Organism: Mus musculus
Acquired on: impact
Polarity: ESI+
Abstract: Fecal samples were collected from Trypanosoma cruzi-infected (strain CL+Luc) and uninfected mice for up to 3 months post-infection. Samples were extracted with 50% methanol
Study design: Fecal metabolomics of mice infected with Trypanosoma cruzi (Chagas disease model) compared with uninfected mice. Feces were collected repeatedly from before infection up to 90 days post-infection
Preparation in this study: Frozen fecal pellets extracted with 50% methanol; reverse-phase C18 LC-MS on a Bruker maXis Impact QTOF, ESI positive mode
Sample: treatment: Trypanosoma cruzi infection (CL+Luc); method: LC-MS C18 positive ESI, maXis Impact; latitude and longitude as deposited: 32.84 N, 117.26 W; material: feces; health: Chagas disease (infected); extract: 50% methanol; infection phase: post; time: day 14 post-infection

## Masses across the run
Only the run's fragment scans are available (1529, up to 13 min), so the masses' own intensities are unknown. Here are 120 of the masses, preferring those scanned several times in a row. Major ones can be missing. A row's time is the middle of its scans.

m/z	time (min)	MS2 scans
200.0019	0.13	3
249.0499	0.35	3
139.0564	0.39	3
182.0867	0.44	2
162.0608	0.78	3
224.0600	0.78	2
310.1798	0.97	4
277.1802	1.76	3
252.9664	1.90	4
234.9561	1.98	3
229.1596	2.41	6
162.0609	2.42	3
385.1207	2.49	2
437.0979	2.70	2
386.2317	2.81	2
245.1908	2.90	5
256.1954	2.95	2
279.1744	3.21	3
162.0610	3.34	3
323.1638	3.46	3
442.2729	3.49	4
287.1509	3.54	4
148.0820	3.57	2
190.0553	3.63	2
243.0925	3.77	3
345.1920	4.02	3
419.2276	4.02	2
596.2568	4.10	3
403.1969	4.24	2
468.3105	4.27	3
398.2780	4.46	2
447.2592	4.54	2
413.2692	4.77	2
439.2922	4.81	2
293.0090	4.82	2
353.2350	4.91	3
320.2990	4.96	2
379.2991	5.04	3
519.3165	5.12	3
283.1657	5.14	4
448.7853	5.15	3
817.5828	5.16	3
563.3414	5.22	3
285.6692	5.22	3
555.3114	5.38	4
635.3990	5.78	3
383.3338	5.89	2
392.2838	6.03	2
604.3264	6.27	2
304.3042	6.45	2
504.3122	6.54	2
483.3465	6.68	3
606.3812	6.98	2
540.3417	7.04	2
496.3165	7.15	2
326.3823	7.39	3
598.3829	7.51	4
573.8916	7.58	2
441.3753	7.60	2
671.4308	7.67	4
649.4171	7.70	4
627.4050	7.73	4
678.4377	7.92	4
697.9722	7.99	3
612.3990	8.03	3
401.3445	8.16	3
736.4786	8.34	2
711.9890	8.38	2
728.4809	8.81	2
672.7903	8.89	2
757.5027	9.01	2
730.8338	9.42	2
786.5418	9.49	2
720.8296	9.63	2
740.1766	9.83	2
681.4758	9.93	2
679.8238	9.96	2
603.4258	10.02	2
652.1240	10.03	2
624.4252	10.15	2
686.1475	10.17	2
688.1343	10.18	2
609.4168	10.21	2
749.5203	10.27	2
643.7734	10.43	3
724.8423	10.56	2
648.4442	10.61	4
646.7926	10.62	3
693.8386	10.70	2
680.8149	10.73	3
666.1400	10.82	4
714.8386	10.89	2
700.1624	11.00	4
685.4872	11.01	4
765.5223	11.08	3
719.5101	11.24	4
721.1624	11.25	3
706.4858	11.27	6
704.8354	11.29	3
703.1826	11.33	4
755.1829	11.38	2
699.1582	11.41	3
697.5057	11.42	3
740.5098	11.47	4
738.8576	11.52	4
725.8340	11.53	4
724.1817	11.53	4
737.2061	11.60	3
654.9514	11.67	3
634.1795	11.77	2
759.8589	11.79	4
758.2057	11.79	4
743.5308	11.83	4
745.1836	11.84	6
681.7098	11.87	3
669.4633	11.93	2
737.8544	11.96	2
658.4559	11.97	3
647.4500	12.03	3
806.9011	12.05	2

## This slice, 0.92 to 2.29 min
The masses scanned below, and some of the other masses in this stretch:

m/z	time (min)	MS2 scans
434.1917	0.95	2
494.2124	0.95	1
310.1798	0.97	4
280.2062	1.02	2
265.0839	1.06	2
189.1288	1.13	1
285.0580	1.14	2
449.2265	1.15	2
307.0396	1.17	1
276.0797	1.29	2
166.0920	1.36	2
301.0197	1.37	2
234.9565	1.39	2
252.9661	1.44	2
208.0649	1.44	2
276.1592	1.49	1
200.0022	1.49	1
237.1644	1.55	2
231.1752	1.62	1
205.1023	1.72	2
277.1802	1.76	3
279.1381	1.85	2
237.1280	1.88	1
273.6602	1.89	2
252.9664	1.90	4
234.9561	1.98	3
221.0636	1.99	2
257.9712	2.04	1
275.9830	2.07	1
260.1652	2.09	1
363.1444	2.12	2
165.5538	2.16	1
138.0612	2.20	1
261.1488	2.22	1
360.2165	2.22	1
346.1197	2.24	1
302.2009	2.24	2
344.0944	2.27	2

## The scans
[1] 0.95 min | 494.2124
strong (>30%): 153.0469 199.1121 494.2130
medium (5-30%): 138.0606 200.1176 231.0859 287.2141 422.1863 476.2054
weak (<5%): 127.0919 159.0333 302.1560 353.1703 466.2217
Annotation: Neutral losses: H2O to 476.2054. Formula candidates: C27H32N3O4S+ 0.21. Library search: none.

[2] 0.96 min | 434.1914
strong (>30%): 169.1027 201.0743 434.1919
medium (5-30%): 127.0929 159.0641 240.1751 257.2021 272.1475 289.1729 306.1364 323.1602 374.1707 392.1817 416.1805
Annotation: Likely formula C17H31N5O4S2 ([M+H]+, ion C17H32N5O4S2+). A better scan would help confirm this.
Annotated peaks:
- m/z 169.1027 C13H13+
- m/z 201.0743 C13H13S+
- m/z 289.1729 C12H25N4O2S+
- m/z 323.1602 C12H27N4O2S2+
- m/z 374.1707 C15H28N5O2S2+ (C2H4O2 lost)
- m/z 392.1817 C15H30N5O3S2+ (C2H2O lost)
- m/z 416.1805 C17H30N5O3S2+ (H2O lost)
- m/z 434.1919 precursor

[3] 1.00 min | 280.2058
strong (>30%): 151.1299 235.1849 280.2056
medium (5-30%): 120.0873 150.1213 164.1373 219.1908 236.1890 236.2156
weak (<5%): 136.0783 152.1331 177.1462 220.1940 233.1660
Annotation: Tentative composition C15H26N3O2+. A better scan would help confirm this. Some main peaks are unassigned, so the spectrum may be mixed.

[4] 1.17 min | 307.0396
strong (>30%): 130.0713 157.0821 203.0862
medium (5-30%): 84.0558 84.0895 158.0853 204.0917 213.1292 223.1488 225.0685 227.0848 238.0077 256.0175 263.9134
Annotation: Tentative composition C11H12N2NaO5S+. This ion alone may not settle the call. Some main peaks are unassigned, so the spectrum may be mixed.

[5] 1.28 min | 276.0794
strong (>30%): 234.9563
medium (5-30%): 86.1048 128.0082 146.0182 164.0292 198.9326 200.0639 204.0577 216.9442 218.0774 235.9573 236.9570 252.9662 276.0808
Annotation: Reads as inorganic or metal-containing ion.

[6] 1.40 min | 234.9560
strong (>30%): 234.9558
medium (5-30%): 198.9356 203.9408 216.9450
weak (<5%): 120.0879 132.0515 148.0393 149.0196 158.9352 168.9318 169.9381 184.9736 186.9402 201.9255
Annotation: Reads as inorganic or metal-containing ion.

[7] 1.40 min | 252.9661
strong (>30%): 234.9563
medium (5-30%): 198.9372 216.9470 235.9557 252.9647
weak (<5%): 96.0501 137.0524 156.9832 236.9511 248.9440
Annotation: Reads as inorganic or metal-containing ion.

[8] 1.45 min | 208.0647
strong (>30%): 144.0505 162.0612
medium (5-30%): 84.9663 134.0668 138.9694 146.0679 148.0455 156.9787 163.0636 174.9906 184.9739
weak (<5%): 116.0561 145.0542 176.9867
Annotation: Likely calcium adduct ion: CaC7H15NO2Na+.

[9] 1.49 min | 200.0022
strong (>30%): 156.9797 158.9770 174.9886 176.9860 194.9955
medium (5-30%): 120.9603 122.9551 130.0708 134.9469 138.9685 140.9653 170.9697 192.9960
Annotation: Reads as inorganic or metal-containing ion.

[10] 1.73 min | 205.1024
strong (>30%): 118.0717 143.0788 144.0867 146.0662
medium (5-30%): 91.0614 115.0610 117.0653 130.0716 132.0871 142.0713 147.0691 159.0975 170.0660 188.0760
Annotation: Neutral losses: NH3 to 188.0760, H2O + NH3 to 170.0660, CH2O2 to 159.0975. No formula scored well. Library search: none.

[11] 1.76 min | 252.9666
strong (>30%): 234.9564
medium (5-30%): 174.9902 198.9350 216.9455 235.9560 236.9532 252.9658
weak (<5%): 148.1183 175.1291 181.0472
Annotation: Reads as inorganic or metal-containing ion.

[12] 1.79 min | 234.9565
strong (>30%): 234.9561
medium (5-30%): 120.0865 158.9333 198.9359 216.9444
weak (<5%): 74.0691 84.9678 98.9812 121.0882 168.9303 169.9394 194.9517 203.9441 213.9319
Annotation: Reads as inorganic or metal-containing ion.

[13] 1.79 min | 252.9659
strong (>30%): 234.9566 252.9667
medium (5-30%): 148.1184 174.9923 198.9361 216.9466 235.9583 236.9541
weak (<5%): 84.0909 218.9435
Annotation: Reads as inorganic or metal-containing ion.

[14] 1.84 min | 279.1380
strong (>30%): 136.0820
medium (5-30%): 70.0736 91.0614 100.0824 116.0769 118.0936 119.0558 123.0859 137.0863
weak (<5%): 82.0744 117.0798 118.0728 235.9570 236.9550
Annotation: Tentative composition C14H19N2O4+. A better scan would help confirm this. Some main peaks are unassigned, so the spectrum may be mixed.

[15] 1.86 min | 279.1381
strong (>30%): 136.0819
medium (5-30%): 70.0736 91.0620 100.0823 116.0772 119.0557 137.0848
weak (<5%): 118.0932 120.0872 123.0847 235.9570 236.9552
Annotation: Tentative composition C14H19N2O4+. A better scan would help confirm this. Some main peaks are unassigned, so the spectrum may be mixed.

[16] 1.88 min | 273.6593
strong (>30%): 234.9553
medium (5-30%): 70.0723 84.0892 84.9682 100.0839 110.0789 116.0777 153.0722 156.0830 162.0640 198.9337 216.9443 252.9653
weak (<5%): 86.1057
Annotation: Reads as inorganic or metal-containing ion.

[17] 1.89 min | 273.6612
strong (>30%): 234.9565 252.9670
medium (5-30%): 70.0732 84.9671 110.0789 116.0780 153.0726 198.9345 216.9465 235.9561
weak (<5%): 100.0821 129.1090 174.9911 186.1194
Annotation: Reads as inorganic or metal-containing ion.

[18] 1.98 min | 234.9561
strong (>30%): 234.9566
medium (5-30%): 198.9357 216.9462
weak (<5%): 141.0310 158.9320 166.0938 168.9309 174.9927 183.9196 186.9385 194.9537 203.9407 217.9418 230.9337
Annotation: Reads as inorganic or metal-containing ion. A better scan would help confirm this.

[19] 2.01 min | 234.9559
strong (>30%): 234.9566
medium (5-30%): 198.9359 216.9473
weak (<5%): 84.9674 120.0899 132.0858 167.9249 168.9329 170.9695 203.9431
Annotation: Reads as inorganic or metal-containing ion. A better scan would help confirm this.

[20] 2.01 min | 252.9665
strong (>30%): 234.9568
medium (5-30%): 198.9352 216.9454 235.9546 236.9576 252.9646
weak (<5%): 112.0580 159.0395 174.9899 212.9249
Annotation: Reads as inorganic or metal-containing ion.

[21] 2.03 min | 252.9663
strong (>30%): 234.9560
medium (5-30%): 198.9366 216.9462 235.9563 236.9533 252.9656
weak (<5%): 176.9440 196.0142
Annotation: Reads as inorganic or metal-containing ion.

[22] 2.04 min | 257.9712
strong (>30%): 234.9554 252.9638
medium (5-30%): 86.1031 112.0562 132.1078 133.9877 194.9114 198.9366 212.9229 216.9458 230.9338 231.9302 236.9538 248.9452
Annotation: Reads as inorganic or metal-containing ion.

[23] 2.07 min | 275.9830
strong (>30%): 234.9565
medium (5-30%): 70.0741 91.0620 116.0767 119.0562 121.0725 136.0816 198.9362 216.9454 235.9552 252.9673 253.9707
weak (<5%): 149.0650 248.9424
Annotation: Reads as inorganic or metal-containing ion.

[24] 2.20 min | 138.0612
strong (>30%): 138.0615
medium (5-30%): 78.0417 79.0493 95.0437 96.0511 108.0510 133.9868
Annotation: Neutral losses: CH2O to 108.0510, C2H2O to 96.0511. No formula scored well. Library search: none.

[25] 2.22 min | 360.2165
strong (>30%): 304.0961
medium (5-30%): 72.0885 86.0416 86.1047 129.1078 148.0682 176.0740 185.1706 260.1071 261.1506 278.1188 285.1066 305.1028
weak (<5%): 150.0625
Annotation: Composition C16H30N3O6+; not identified further. A better scan would help confirm this. Some main peaks are unassigned, so the spectrum may be mixed.

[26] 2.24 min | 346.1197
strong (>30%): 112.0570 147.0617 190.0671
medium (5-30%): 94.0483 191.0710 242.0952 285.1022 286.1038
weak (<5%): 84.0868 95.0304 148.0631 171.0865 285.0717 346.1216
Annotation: Formula candidates: C15H19F3N3OS+ 0.47. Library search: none.

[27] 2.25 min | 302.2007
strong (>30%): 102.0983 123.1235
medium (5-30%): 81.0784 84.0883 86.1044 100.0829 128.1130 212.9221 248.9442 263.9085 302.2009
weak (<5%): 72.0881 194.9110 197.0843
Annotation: Tentative composition C15H28NO5+. A better scan would help confirm this. Some main peaks are unassigned, so the spectrum may be mixed.

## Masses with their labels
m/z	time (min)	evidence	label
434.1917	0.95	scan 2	probably C17H31N5O4S2 [M+H]+
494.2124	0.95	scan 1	unlabelled
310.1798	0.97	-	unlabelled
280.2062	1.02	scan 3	tentatively C15H26N3O2+ (the spectrum may be mixed)
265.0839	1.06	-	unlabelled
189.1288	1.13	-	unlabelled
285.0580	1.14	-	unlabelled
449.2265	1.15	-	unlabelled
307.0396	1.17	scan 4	tentatively C11H12N2NaO5S+ (the spectrum may be mixed)
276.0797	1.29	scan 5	probably an inorganic or metal-containing ion
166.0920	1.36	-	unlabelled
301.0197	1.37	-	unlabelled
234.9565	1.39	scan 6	probably an inorganic or metal-containing ion
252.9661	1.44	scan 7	probably an inorganic or metal-containing ion
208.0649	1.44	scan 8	probably a calcium adduct ion
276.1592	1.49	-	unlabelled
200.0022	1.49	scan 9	probably an inorganic or metal-containing ion
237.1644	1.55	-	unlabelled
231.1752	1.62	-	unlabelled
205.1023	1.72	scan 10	unlabelled
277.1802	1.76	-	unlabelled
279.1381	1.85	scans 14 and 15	tentatively C14H19N2O4+ (the spectrum may be mixed)
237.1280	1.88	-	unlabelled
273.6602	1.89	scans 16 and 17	probably an inorganic or metal-containing ion
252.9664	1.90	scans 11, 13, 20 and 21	probably an inorganic or metal-containing ion
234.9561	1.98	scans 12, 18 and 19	probably an inorganic or metal-containing ion
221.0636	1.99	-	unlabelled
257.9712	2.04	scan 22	probably an inorganic or metal-containing ion
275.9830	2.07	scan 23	probably an inorganic or metal-containing ion
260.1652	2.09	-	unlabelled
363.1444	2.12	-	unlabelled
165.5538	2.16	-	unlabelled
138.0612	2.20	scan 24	unlabelled
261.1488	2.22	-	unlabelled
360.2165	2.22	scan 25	probably C16H30N3O6+ (the spectrum may be mixed)
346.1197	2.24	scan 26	unlabelled
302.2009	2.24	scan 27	tentatively C15H28NO5+ (the spectrum may be mixed)
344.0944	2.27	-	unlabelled